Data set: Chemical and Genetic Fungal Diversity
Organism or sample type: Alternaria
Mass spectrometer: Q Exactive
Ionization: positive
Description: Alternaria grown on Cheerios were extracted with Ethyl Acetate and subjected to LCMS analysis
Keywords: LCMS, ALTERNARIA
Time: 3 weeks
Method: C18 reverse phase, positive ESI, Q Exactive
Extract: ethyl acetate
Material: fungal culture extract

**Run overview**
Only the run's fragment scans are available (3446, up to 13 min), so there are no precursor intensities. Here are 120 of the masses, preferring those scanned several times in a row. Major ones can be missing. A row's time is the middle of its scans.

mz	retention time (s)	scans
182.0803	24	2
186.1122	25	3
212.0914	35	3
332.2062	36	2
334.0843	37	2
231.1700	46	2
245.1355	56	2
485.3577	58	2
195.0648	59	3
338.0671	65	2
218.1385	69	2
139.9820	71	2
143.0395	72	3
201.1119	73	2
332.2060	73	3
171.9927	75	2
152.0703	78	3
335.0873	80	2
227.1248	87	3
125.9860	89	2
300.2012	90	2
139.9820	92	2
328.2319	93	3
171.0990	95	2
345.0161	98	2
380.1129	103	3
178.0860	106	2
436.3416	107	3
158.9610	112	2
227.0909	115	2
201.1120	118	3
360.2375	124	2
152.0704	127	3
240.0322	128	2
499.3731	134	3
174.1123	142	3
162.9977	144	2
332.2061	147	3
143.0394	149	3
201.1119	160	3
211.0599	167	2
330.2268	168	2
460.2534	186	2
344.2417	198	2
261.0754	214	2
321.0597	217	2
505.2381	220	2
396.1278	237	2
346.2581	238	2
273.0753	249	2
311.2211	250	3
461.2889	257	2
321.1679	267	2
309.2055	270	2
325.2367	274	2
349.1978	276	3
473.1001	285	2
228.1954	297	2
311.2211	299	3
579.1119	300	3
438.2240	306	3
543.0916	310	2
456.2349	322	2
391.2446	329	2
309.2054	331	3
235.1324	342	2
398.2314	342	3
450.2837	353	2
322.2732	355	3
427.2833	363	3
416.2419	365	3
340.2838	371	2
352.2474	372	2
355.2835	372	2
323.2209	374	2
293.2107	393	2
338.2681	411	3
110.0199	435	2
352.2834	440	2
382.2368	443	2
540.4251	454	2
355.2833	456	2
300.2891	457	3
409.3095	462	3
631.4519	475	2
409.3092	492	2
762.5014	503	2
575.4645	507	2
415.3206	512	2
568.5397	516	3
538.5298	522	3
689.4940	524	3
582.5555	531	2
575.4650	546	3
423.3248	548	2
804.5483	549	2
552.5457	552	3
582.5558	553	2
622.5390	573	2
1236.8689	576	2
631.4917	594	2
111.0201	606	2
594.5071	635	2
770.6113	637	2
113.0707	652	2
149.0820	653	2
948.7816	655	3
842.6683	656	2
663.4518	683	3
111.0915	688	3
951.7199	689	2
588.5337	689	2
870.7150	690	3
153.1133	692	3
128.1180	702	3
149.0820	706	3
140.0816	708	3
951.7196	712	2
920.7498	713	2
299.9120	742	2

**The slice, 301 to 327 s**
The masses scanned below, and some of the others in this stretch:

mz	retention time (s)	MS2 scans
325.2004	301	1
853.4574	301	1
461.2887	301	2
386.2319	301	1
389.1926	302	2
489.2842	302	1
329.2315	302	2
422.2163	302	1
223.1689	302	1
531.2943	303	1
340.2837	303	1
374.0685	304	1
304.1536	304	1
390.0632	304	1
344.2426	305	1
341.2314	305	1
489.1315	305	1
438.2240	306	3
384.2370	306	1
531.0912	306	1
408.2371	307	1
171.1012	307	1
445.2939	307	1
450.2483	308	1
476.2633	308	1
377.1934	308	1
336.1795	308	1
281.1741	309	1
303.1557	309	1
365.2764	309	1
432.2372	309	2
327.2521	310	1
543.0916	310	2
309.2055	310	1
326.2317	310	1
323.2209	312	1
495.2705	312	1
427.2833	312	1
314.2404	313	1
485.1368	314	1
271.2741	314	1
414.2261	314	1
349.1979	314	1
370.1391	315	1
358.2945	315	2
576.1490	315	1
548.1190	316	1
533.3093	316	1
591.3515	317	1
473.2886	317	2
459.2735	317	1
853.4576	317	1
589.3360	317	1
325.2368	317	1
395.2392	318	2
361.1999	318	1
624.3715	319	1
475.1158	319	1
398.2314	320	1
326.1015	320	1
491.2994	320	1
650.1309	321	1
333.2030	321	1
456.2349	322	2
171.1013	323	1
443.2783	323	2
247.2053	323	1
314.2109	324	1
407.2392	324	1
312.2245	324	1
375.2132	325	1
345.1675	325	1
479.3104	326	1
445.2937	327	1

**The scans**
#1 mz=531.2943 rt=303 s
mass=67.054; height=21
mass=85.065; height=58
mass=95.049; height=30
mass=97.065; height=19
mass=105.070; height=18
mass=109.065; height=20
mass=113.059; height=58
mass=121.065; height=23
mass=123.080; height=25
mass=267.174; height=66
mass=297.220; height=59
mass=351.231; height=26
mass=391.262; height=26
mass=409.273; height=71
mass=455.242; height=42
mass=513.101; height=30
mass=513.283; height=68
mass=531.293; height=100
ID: Composition C30H43O8+; not identified further.
Annotated peaks: 67.054 = C5H7+ | 85.065 = C5H9O+ | 95.049 = C6H7O+ | 97.065 = C6H9O+ | 105.070 = C8H9+ | 109.065 = C7H9O+ | 113.059 = C6H9O2+ | 121.065 = C8H9O+ | 123.080 = C8H11O+ | 267.174 = C19H23O+ | 297.220 = C21H29O+ | 351.231 = C24H31O2+ loss of C6H12O6 | 391.262 = C27H35O2+ loss of C3H8O6 | 409.273 = C27H37O3+ loss of C3H6O5 | 455.242 = C27H35O6+ loss of C3H8O2 | 513.283 = C30H41O7+ loss of H2O | 531.293 = C30H43O8+ (precursor)

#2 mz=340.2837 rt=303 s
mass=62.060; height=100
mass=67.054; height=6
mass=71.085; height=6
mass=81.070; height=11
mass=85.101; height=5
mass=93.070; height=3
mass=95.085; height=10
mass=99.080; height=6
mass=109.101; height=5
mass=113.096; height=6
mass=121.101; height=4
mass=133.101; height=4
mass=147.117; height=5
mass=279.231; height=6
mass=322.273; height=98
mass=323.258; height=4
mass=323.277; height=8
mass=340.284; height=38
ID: Ion C20H38NO3+, likely [M+H]+ of C20H37NO3; structure open. Class: Organonitrogen compounds.
Annotated peaks: 62.060 = C2H8NO+ | 67.054 = C5H7+ | 71.085 = C5H11+ | 81.070 = C6H9+ | 85.101 = C6H13+ | 95.085 = C7H11+ | 99.080 = C6H11O+ | 109.101 = C8H13+ | 113.096 = C7H13O+ | 147.117 = C11H15+ | 279.231 = C18H31O2+ loss of C2H7NO | 322.273 = C20H36NO2+ loss of H2O | 323.258 = C20H35O3+ loss of NH3 | 340.284 = C20H38NO3+ (precursor)

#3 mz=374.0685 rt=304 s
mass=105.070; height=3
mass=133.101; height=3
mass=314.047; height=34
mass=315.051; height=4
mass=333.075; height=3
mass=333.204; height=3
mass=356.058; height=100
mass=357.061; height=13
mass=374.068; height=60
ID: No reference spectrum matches. Candidate ion formulas, none certain: C21H13ClN3O2+ 0.55; C18H16NO6S+ 0.43. If right, neutral C21H12ClN3O2, [M+H]+. Assuming C21H13ClN3O2+: peaks explained: 356.058 C21H11ClN3O+, 314.047 C19H9ClN3+. Neutral losses: H2O to 356.058, C2H4O2 to 314.047.

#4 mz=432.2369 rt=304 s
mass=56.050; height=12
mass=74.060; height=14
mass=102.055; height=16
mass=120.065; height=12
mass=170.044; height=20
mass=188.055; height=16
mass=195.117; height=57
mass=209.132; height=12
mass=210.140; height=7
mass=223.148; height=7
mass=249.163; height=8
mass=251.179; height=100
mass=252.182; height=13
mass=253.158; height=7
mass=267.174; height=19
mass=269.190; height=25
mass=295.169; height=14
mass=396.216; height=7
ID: Ion C24H34NO6+, likely [M+H]+ of C24H33NO6; structure open. This scan alone may not settle the call.
Annotated peaks: 56.050 = C3H6N+ | 74.060 = C3H8NO+ | 102.055 = C4H8NO2+ | 120.065 = C4H10NO3+ | 170.044 = C7H8NO4+ | 188.055 = C7H10NO5+ | 195.117 = C15H15+ | 209.132 = C16H17+ | 223.148 = C17H19+ | 249.163 = C19H21+ loss of C5H13NO6 | 251.179 = C19H23+ loss of C5H11NO6 | 253.158 = C18H21O+ loss of C6H13NO5 | 267.174 = C19H23O+ loss of C5H11NO5 | 269.190 = C19H25O+ loss of C5H9NO5 | 295.169 = C20H23O2+ loss of C4H11NO4 | 396.216 = C24H30NO4+ loss of 2 H2O

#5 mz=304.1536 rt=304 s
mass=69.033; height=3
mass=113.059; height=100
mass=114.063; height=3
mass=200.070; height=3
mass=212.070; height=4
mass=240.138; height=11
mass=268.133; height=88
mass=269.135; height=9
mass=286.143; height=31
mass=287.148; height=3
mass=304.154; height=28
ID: Composition C17H22NO4+; not identified further.
Annotated peaks: 113.059 = C6H9O2+ loss of C11H13NO2 | 240.138 = C16H18NO+ loss of CH2O2 + H2O | 268.133 = C17H18NO2+ loss of 2 H2O | 286.143 = C17H20NO3+ loss of H2O | 304.154 = C17H22NO4+ (precursor)

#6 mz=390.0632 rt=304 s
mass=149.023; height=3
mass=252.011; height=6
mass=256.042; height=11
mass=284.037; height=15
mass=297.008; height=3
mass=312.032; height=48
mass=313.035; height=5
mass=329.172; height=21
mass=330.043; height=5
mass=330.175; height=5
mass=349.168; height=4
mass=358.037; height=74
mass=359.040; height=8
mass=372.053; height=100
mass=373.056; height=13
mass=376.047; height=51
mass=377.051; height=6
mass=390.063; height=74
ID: Ion C18H16NO7S+, likely [M+H]+ of C18H15NO7S; structure open.
Annotated peaks: 256.042 = C14H10NO2S+ loss of C4H6O5 | 284.037 = C15H10NO3S+ loss of C3H6O4 | 312.032 = C16H10NO4S+ loss of C2H6O3 | 330.043 = C16H12NO5S+ loss of C2H4O2 | 358.037 = C17H12NO6S+ loss of CH4O | 372.053 = C18H14NO6S+ loss of H2O | 376.047 = C17H14NO7S+ loss of CH2 | 390.063 = C18H16NO7S+ (precursor)

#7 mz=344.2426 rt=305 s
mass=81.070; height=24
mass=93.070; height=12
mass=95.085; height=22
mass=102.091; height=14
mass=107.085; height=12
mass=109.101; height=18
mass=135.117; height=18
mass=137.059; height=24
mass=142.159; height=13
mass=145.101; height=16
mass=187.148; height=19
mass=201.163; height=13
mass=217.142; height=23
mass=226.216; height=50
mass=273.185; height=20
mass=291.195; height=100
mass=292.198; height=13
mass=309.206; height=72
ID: Composition C18H34NO5+; not identified further.
Annotated peaks: 81.070 = C6H9+ | 93.070 = C7H9+ | 95.085 = C7H11+ | 107.085 = C8H11+ | 109.101 = C8H13+ | 135.117 = C10H15+ | 137.059 = C8H9O2+ | 145.101 = C11H13+ | 187.148 = C14H19+ | 201.163 = C15H21+ | 217.142 = C11H21O4+ loss of C7H13NO | 226.216 = C14H28NO+ loss of C4H6O4 | 273.185 = C18H25O2+ | 291.195 = C18H27O3+ loss of 2 H2O + NH3 | 309.206 = C18H29O4+ loss of H2O + NH3

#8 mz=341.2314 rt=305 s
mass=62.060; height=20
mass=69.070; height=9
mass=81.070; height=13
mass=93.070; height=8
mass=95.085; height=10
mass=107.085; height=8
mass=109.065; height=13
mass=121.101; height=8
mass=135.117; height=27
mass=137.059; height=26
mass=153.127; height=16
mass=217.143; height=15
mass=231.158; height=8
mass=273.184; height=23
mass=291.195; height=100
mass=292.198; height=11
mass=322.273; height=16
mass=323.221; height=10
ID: Composition C19H33O5+; not identified further.
Annotated peaks: 69.070 = C5H9+ | 81.070 = C6H9+ | 93.070 = C7H9+ | 95.085 = C7H11+ | 107.085 = C8H11+ | 109.065 = C7H9O+ | 135.117 = C10H15+ | 137.059 = C8H9O2+ | 153.127 = C10H17O+ loss of C9H16O4 | 217.143 = C11H21O4+ loss of C8H12O | 231.158 = C12H23O4+ loss of C7H10O | 273.184 = C18H25O2+ | 291.195 = C18H27O3+ | 323.221 = C19H31O4+ loss of H2O

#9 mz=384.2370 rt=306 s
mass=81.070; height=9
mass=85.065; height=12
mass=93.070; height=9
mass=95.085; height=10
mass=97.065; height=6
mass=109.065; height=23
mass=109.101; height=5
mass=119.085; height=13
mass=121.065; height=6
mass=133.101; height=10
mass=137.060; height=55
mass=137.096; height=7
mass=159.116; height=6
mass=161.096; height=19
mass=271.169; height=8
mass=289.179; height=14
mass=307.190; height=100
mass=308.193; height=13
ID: Ion C20H34NO6+, likely [M+NH4]+ of C20H30O6; structure open.
Annotated peaks: 81.070 = C6H9+ | 85.065 = C5H9O+ | 93.070 = C7H9+ | 95.085 = C7H11+ | 97.065 = C6H9O+ | 109.065 = C7H9O+ | 109.101 = C8H13+ | 119.085 = C9H11+ | 121.065 = C8H9O+ | 133.101 = C10H13+ | 137.060 = C8H9O2+ | 137.096 = C9H13O+ | 159.116 = C12H15+ | 161.096 = C11H13O+ | 271.169 = C18H23O2+ | 289.179 = C18H25O3+ | 307.190 = C18H27O4+ loss of C2H7NO2

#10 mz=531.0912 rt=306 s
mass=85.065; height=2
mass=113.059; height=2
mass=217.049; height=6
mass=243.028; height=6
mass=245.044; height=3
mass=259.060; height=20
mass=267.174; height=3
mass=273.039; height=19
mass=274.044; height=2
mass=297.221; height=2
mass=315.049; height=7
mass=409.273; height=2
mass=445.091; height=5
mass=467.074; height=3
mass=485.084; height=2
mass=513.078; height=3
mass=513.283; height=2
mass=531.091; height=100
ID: Ion C28H19O11+, likely [M+H]+ of C28H18O11; structure open.
Annotated peaks: 217.049 = C12H9O4+ | 243.028 = C13H7O5+ | 245.044 = C13H9O5+ | 259.060 = C14H11O5+ | 273.039 = C14H9O6+ | 315.049 = C16H11O7+ | 445.091 = C25H17O8+ loss of C3H2O3 | 467.074 = C27H15O8+ loss of CH2O2 + H2O | 531.091 = C28H19O11+ (precursor)
Ranked candidates for C28H18O11 [M+H]+: dialtenuisol, COc1cc(O)c2c(=O)oc3c(-c4c(O)cc5c(c4O)c(=O)oc4cc(O)cc(C)c45)c(O)c(O)cc3c2c1, p=0.22 | Ustilaginoidin B, Cc1cc(=O)c2c(O)c3c(O)cc(O)c(-c4c(O)cc(O)c5c(O)c6c(=O)cc(CO)oc6cc45)c3cc2o1, p=0.06 | other, p=0.72

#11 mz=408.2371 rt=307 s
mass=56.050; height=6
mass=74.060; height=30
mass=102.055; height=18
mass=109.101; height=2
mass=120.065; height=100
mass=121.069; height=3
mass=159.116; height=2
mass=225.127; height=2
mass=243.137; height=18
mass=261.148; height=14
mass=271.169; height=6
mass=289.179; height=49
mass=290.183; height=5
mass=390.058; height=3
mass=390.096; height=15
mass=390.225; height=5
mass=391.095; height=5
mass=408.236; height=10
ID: Ion C22H34NO6+, likely [M+H]+ of C22H33NO6; structure open.
Annotated peaks: 56.050 = C3H6N+ | 74.060 = C3H8NO+ | 102.055 = C4H8NO2+ | 120.065 = C4H10NO3+ | 243.137 = C16H19O2+ loss of C6H15NO4 | 261.148 = C16H21O3+ loss of C6H13NO3 | 271.169 = C18H23O2+ loss of C4H11NO4 | 289.179 = C18H25O3+ loss of C4H9NO3 | 408.236 = C22H34NO6+ (precursor)

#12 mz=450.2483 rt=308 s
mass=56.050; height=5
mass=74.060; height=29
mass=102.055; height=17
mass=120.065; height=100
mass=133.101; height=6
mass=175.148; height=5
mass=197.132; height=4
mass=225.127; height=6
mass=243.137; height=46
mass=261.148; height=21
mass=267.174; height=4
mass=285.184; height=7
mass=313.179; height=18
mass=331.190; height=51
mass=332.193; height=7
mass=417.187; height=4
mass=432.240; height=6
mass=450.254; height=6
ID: Ion C24H36NO7+, likely [M+H]+ of C24H35NO7; structure open.
Annotated peaks: 56.050 = C3H6N+ | 74.060 = C3H8NO+ | 102.055 = C4H8NO2+ | 120.065 = C4H10NO3+ | 133.101 = C10H13+ | 175.148 = C13H19+ | 197.132 = C15H17+ | 225.127 = C16H17O+ | 243.137 = C16H19O2+ | 261.148 = C16H21O3+ loss of C8H15NO4 | 267.174 = C19H23O+ loss of C5H13NO6 | 285.184 = C19H25O2+ loss of C5H11NO5 | 313.179 = C20H25O3+ loss of C4H11NO4 | 331.190 = C20H27O4+ loss of C4H9NO3

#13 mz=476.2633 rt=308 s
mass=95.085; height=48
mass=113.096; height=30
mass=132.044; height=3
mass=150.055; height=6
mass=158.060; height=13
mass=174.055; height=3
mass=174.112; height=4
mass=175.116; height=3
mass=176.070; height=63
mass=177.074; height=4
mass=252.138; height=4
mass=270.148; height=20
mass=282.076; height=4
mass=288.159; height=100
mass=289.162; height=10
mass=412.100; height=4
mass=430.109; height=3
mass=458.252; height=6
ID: Ion C26H38NO7+, likely [M+H]+ of C26H37NO7; structure open.
Annotated peaks: 95.085 = C7H11+ | 113.096 = C7H13O+ | 150.055 = C8H8NO2+ | 158.060 = C10H8NO+ | 174.112 = C8H16NO3+ | 176.070 = C10H10NO2+ | 252.138 = C17H18NO+ | 270.148 = C17H20NO2+ | 288.159 = C17H22NO3+ loss of C9H16O4 | 458.252 = C26H36NO6+ loss of H2O

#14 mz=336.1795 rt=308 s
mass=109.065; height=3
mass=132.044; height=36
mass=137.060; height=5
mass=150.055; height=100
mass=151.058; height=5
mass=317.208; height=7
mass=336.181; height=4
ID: Tentative composition C18H26NO5+.
Annotated peaks: 132.044 = C8H6NO+ | 137.060 = C8H9O2+ loss of C10H17NO3 | 150.055 = C8H8NO2+ loss of C10H18O3 | 336.181 = C18H26NO5+ (precursor)

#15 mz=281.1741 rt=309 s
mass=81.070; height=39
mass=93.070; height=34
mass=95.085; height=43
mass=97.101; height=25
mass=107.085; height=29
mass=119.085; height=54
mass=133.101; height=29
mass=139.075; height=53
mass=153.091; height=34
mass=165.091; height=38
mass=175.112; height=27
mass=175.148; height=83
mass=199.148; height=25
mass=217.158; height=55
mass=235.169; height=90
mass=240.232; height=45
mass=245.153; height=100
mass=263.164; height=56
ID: Ion C16H25O4+, likely [M+H]+ of C16H24O4; structure open.
Annotated peaks: 81.070 = C6H9+ | 93.070 = C7H9+ loss of C9H16O4 | 95.085 = C7H11+ loss of C9H14O4 | 97.101 = C7H13+ loss of C9H12O4 | 107.085 = C8H11+ loss of C8H14O4 | 119.085 = C9H11+ loss of C7H14O4 | 133.101 = C10H13+ loss of C6H12O4 | 139.075 = C8H11O2+ loss of C8H14O2 | 153.091 = C9H13O2+ loss of C7H12O2 | 165.091 = C10H13O2+ loss of C6H12O2 | 175.112 = C12H15O+ loss of C4H10O3 | 175.148 = C13H19+ loss of C3H6O4 | 199.148 = C15H19+ | 217.158 = C15H21O+ loss of CH2O2 + H2O | 235.169 = C15H23O2+ loss of CH2O2 | 245.153 = C16H21O2+ loss of 2 H2O | 263.164 = C16H23O3+ loss of H2O
Ranked candidates for C16H24O4 [M+H]+: CC1CCCC=CC2CC(O)CC2C(O)C=CC(=O)O1, p=0.24 | CC12CCC3C(C)(C(=O)O)CCCC3(C)C1CC(=O)O2, p=0.03 | other, p=0.73

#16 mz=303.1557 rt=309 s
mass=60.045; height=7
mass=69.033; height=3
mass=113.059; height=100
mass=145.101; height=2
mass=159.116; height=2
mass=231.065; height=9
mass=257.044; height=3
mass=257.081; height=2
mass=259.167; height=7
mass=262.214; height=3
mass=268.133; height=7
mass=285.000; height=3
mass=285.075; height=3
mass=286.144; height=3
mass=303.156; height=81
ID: Appears at about the same time as scan 15, and the two masses fit one molecule, C16H24O4, as [M+H]+ there and [M+Na]+ here. [M+Na]+ of C16H24O4; best candidate, uncertain: CC1CCCC=CC2CC(O)CC2C(O)C=CC(=O)O1.
Annotated peaks: 113.059 = C6H9O2+ loss of C10H15NaO2 | 259.167 = C15H24NaO2+ loss of CO2 | 303.156 = C16H24NaO4+ (precursor)
Ranked candidates for C16H24O4 [M+Na]+: CC1CCCC=CC2CC(O)CC2C(O)C=CC(=O)O1, p=0.69 | CC1CCC2C(C)C(=O)OC34CC23C1CCC(C)(O)O4, p=0.07 | other, p=0.24

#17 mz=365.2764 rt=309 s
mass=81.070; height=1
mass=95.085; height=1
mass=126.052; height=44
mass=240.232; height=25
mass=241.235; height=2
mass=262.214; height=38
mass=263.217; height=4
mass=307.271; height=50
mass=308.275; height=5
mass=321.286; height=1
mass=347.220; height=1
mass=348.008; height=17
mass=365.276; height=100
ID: [M+Na]+ of C19H38N2O3: Lauramidopropyl betaine, CCCCCCCCCCCC(=O)NCCC[N+](C)(C)CC(=O)[O-], or an isomer much like it. Class: Carboxylic acids and derivatives.
Annotated peaks: 126.052 = C4H9NNaO2+ | 240.232 = C15H30NO+ loss of C4H8NNaO2 | 262.214 = C15H29NNaO+ loss of C4H9NO2 | 307.271 = C17H36N2NaO+ loss of C2H2O2 | 365.276 = C19H38N2NaO3+ (precursor)

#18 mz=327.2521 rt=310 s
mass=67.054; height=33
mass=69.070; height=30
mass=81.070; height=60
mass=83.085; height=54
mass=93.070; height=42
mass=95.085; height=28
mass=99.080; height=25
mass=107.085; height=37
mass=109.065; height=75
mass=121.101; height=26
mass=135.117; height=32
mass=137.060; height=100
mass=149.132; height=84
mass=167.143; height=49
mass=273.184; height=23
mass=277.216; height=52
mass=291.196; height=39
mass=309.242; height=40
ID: Ion C19H35O4+, likely [M+H]+ of C19H34O4; structure open.
Annotated peaks: 67.054 = C5H7+ | 69.070 = C5H9+ | 81.070 = C6H9+ | 83.085 = C6H11+ | 93.070 = C7H9+ | 95.085 = C7H11+ | 99.080 = C6H11O+ | 107.085 = C8H11+ | 109.065 = C7H9O+ | 135.117 = C10H15+ loss of C9H20O4 | 137.060 = C8H9O2+ | 149.132 = C11H17+ loss of C8H18O4 | 167.143 = C11H19O+ loss of C8H16O3 | 277.216 = C18H29O2+ | 309.242 = C19H33O3+ loss of H2O

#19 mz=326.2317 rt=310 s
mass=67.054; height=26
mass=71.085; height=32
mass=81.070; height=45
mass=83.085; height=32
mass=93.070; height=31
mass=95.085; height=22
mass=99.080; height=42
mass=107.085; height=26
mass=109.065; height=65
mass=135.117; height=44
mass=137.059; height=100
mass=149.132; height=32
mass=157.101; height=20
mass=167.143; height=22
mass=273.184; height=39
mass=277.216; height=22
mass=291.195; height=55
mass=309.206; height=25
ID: Composition C18H32NO4+; not identified further.
Annotated peaks: 67.054 = C5H7+ | 71.085 = C5H11+ | 81.070 = C6H9+ | 83.085 = C6H11+ | 93.070 = C7H9+ | 95.085 = C7H11+ | 99.080 = C6H11O+ | 107.085 = C8H11+ | 109.065 = C7H9O+ | 135.117 = C10H15+ loss of C8H17NO4 | 137.059 = C8H9O2+ loss of C10H23NO2 | 149.132 = C11H17+ loss of C7H15NO4 | 157.101 = C12H13+ | 167.143 = C11H19O+ loss of C7H13NO3 | 273.184 = C18H25O2+ loss of 2 H2O + NH3 | 291.195 = C18H27O3+ loss of H2O + NH3 | 309.206 = C18H29O4+ loss of NH3

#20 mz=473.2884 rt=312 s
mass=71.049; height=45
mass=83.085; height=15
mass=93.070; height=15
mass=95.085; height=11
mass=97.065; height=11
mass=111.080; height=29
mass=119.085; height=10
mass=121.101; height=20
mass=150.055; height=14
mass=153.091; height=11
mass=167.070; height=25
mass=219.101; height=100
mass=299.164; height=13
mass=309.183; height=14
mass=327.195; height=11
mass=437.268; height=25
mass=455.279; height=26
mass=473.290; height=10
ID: Composition C28H41O6+; not identified further.
Annotated peaks: 71.049 = C4H7O+ | 83.085 = C6H11+ | 93.070 = C7H9+ | 95.085 = C7H11+ | 97.065 = C6H9O+ | 111.080 = C7H11O+ | 119.085 = C9H11+ | 153.091 = C9H13O2+ | 167.070 = C9H11O3+ | 219.101 = C13H15O3+ | 299.164 = C19H23O3+ loss of C9H18O3 | 327.195 = C21H27O3+ loss of C7H14O3 | 437.268 = C28H37O4+ loss of 2 H2O | 455.279 = C28H39O5+ loss of H2O | 473.290 = C28H41O6+ (precursor)

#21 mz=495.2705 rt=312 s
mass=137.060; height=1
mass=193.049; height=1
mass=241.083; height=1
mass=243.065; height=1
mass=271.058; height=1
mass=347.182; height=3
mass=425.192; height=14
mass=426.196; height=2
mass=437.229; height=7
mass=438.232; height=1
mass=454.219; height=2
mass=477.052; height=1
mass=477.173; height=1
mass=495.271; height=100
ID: Ion C28H40NaO6+, likely [M+Na]+ of C28H40O6; structure open.
Annotated peaks: 241.083 = C13H14NaO3+ | 243.065 = C14H11O4+ | 347.182 = C18H28NaO5+ loss of C10H12O | 425.192 = C23H30NaO6+ loss of C5H10 | 437.229 = C25H34NaO5+ loss of C3H6O | 495.271 = C28H40NaO6+ (precursor)

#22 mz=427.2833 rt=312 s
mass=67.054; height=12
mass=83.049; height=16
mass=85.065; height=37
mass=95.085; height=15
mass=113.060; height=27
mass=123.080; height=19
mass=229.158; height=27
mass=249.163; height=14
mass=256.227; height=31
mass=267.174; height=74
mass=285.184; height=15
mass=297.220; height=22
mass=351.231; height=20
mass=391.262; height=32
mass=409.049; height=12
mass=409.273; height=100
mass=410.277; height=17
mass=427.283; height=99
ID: Composition C27H39O4+; not identified further. Class: Steroids and steroid derivatives.
Annotated peaks: 67.054 = C5H7+ | 83.049 = C5H7O+ | 85.065 = C5H9O+ | 95.085 = C7H11+ | 113.060 = C6H9O2+ | 123.080 = C8H11O+ | 229.158 = C16H21O+ loss of C11H18O3 | 249.163 = C19H21+ loss of C8H18O4 | 267.174 = C19H23O+ loss of C8H16O3 | 285.184 = C19H25O2+ loss of C8H14O2 | 297.220 = C21H29O+ loss of C6H10O3 | 351.231 = C24H31O2+ loss of C3H8O2 | 391.262 = C27H35O2+ loss of 2 H2O | 409.273 = C27H37O3+ loss of H2O | 427.283 = C27H39O4+ (precursor)

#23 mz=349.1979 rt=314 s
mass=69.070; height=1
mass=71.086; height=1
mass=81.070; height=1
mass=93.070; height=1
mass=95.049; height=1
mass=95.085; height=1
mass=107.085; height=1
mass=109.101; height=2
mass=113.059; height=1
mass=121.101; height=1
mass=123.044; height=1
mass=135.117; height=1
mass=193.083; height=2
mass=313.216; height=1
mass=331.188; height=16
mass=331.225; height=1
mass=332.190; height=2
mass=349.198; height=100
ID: Ion C18H30NaO5+, likely [M+Na]+ of C18H30O5; structure open.
Annotated peaks: 69.070 = C5H9+ | 71.086 = C5H11+ | 81.070 = C6H9+ | 93.070 = C7H9+ | 95.049 = C6H7O+ | 95.085 = C7H11+ | 107.085 = C8H11+ | 109.101 = C8H13+ | 113.059 = C6H9O2+ | 123.044 = C7H7O2+ | 135.117 = C10H15+ | 193.083 = C9H14NaO3+ loss of C9H16O2 | 331.188 = C18H28NaO4+ loss of H2O | 349.198 = C18H30NaO5+ (precursor)

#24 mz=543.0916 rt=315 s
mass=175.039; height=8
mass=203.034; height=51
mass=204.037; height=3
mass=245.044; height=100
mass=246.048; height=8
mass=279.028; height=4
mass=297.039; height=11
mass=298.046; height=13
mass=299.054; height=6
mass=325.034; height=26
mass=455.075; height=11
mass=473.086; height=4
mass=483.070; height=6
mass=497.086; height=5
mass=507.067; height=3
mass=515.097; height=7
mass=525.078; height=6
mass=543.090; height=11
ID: Ion C29H19O11+, likely [M+H]+ of C29H18O11; structure open.
Annotated peaks: 175.039 = C10H7O3+ | 203.034 = C11H7O4+ | 245.044 = C13H9O5+ | 297.039 = C16H9O6+ | 298.046 = C16H10O6+• | 299.054 = C16H11O6+ | 325.034 = C17H9O7+ | 455.075 = C26H15O8+ loss of C3H4O3 | 473.086 = C26H17O9+ loss of C3H2O2 | 483.070 = C27H15O9+ loss of C2H4O2 | 497.086 = C28H17O9+ loss of CH2O2 | 515.097 = C28H19O10+ loss of CO | 543.090 = C29H19O11+ (precursor)

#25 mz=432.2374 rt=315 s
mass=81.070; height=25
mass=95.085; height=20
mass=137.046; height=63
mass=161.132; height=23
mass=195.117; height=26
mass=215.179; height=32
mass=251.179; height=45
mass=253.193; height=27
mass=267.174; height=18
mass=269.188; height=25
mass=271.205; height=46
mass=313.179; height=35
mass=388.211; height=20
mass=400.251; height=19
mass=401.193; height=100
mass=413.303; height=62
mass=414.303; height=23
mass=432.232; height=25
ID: Tentative composition C24H34NO6+.
Annotated peaks: 81.070 = C6H9+ | 95.085 = C7H11+ | 161.132 = C12H17+ | 195.117 = C15H15+ | 215.179 = C16H23+ | 251.179 = C19H23+ loss of C5H11NO6 | 267.174 = C19H23O+ loss of C5H11NO5 | 271.205 = C19H27O+ loss of C5H7NO5 | 313.179 = C20H25O3+ loss of C4H9NO3 | 388.211 = C22H30NO5+ loss of C2H4O | 432.232 = C24H34NO6+ (precursor)

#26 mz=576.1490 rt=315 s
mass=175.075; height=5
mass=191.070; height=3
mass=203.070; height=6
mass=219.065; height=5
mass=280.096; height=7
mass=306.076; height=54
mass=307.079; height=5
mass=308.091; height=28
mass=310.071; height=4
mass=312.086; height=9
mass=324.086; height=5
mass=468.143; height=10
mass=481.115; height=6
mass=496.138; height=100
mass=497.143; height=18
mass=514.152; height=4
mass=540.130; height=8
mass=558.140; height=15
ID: Ion C30H26NO11+, likely [M+H]+ of C30H25NO11; structure open.
Annotated peaks: 175.075 = C11H11O2+ | 203.070 = C12H11O3+ | 219.065 = C12H11O4+ | 280.096 = C17H14NO3+ | 306.076 = C18H12NO4+ | 308.091 = C18H14NO4+ | 310.071 = C17H12NO5+ | 312.086 = C17H14NO5+ | 324.086 = C18H14NO5+ | 468.143 = C28H22NO6+ loss of C2H4O5 | 496.138 = C29H22NO7+ loss of CH4O4 | 558.140 = C30H24NO10+ loss of H2O

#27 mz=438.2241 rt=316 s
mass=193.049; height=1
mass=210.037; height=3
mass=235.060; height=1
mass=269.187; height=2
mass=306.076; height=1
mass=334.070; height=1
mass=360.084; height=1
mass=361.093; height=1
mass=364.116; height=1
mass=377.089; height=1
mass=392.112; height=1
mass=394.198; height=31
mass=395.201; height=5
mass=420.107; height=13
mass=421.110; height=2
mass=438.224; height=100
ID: Ion C24H33NNaO5+, likely [M+Na]+ of C24H33NO5; structure open.
Annotated peaks: 210.037 = C7H9NNaO5+ | 269.187 = C17H26NaO+ loss of C7H7NO4 | 394.198 = C22H29NNaO4+ loss of C2H4O | 438.224 = C24H33NNaO5+ (precursor)

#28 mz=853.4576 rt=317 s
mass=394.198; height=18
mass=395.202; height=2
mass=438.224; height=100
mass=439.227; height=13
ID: Tentative composition C48H66N2NaO10+. Another ion of the same compound would help confirm this.
Annotated peaks: 394.198 = C22H29NNaO4+ | 438.224 = C24H33NNaO5+

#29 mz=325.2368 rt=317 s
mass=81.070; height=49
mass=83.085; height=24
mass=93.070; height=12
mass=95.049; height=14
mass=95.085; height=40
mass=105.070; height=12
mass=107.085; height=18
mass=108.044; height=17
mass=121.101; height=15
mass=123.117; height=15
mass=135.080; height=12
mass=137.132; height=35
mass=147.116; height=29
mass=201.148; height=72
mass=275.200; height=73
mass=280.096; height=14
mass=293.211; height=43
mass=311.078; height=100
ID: Ion C19H33O4+, likely [M+H]+ of C19H32O4; structure open.
Annotated peaks: 81.070 = C6H9+ | 83.085 = C6H11+ | 93.070 = C7H9+ | 95.049 = C6H7O+ | 95.085 = C7H11+ | 105.070 = C8H9+ | 107.085 = C8H11+ | 123.117 = C9H15+ | 135.080 = C9H11O+ loss of C10H22O3 | 137.132 = C10H17+ loss of C9H16O4 | 147.116 = C11H15+ loss of C8H18O4 | 201.148 = C11H21O3+ loss of C8H12O | 275.200 = C18H27O2+ | 293.211 = C18H29O3+ loss of CH4O

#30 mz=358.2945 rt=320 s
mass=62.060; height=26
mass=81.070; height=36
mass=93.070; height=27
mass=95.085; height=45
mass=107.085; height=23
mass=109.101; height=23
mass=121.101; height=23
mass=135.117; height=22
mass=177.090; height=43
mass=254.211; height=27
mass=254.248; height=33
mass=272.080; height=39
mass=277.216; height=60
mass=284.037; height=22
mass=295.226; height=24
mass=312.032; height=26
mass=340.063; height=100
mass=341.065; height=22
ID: Tentative composition C20H40NO4+.
Annotated peaks: 62.060 = C2H8NO+ | 81.070 = C6H9+ | 93.070 = C7H9+ | 95.085 = C7H11+ | 107.085 = C8H11+ | 109.101 = C8H13+ | 135.117 = C10H15+ | 177.090 = C11H13O2+ | 254.211 = C15H28NO2+ loss of C5H12O2 | 254.248 = C16H32NO+ loss of C4H8O3 | 277.216 = C18H29O2+ | 295.226 = C18H31O3+

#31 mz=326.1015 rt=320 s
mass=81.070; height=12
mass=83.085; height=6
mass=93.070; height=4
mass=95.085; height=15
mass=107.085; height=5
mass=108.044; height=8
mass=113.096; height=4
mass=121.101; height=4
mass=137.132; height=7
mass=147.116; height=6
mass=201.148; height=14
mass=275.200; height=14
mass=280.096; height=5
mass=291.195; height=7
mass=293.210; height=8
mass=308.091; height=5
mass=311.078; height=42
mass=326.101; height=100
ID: Ion C18H16NO5+, likely [M+H]+ of C18H15NO5; structure open.

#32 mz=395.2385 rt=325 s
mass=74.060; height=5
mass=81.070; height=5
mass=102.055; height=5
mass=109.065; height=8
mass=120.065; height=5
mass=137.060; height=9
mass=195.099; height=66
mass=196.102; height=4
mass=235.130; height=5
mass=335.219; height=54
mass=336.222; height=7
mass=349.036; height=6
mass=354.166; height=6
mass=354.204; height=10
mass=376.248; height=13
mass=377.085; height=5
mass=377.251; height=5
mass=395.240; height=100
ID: Ion C20H36NaO6+, likely [M+Na]+ of C20H36O6; structure open.
Annotated peaks: 81.070 = C6H9+ | 109.065 = C7H9O+ | 137.060 = C8H9O2+ | 195.099 = C9H16NaO3+ | 235.130 = C12H20NaO3+ loss of C8H16O3 | 335.219 = C18H32NaO4+ loss of C2H4O2 | 395.240 = C20H36NaO6+ (precursor)

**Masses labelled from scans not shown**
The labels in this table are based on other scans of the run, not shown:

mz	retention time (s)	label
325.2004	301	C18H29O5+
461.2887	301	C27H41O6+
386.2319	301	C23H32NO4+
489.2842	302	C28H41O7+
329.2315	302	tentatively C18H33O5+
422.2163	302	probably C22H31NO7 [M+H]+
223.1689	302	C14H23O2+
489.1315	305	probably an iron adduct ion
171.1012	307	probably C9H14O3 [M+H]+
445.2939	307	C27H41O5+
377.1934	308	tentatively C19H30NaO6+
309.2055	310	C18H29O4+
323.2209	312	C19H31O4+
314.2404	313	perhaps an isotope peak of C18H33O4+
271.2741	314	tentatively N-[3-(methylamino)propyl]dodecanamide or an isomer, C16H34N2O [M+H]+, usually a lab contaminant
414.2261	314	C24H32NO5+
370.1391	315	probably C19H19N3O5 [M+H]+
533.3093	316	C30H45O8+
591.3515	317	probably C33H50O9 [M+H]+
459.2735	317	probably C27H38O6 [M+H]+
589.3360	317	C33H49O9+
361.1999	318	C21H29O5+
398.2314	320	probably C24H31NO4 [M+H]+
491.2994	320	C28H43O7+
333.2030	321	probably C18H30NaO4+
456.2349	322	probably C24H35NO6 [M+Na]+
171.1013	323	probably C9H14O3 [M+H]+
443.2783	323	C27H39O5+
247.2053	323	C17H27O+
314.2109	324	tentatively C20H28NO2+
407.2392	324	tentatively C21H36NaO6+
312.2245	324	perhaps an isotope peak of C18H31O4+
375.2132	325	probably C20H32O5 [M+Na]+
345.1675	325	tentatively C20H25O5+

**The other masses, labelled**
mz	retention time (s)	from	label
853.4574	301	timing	probably [2M+Na]+ of the molecule that gives 438.2240 (C24H33NO5)
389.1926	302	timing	probably [M+Na]+ of the molecule that gives 384.2370 (C20H30O6)
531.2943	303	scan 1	C30H43O8+
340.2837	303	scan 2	probably C20H37NO3 [M+H]+
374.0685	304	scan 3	not assigned
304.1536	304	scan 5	C17H22NO4+
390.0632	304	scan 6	probably C18H15NO7S [M+H]+
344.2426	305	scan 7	C18H34NO5+
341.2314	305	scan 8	C19H33O5+
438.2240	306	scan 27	probably C24H33NO5 [M+Na]+
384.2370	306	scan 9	probably C20H30O6 [M+NH4]+
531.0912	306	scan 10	probably C28H18O11 [M+H]+
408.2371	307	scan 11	probably C22H33NO6 [M+H]+
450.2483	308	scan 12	probably C24H35NO7 [M+H]+
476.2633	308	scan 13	probably C26H37NO7 [M+H]+
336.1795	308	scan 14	tentatively C18H26NO5+
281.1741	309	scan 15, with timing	probably [M+H]+ of the molecule that gives 303.1557 (tentatively CC1CCCC=CC2CC(O)CC2C(O)C=CC(=O)O1)
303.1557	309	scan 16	tentatively CC1CCCC=CC2CC(O)CC2C(O)C=CC(=O)O1, C16H24O4 [M+Na]+
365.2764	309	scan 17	Lauramidopropyl betaine or an isomer, C19H38N2O3 [M+Na]+, usually a lab contaminant
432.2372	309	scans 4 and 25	probably C24H33NO6 [M+H]+
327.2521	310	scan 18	probably C19H34O4 [M+H]+
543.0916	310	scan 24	probably C29H18O11 [M+H]+
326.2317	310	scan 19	C18H32NO4+
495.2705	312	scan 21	probably C28H40O6 [M+Na]+
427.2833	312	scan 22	C27H39O4+
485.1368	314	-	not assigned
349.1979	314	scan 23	probably C18H30O5 [M+Na]+
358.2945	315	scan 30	tentatively C20H40NO4+
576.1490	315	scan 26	probably C30H25NO11 [M+H]+
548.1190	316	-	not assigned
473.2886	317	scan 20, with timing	probably [M+H]+ of the molecule that gives 495.2705 (C28H40O6)
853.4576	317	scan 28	tentatively C48H66N2NaO10+
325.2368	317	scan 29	probably C19H32O4 [M+H]+
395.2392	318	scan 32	probably C20H36O6 [M+Na]+
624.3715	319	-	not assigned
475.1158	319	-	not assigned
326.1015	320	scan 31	probably C18H15NO5 [M+H]+
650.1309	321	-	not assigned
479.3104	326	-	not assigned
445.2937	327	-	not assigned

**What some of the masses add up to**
- At 306 s, 2 masses probably come from one molecule, C24H33NO5: 438.2240 [M+Na]+ and 853.4574 [2M+Na]+.
- At 306 s, 2 masses probably come from one molecule, C20H30O6: 384.2370 [M+NH4]+ and 389.1926 [M+Na]+.
- At 309 s, 2 masses probably come from one molecule, tentatively CC1CCCC=CC2CC(O)CC2C(O)C=CC(=O)O1 (C16H24O4): 303.1557 [M+Na]+ and 281.1741 [M+H]+.
- At 312 s, 2 masses probably come from one molecule, C28H40O6: 495.2705 [M+Na]+ and 473.2886 [M+H]+.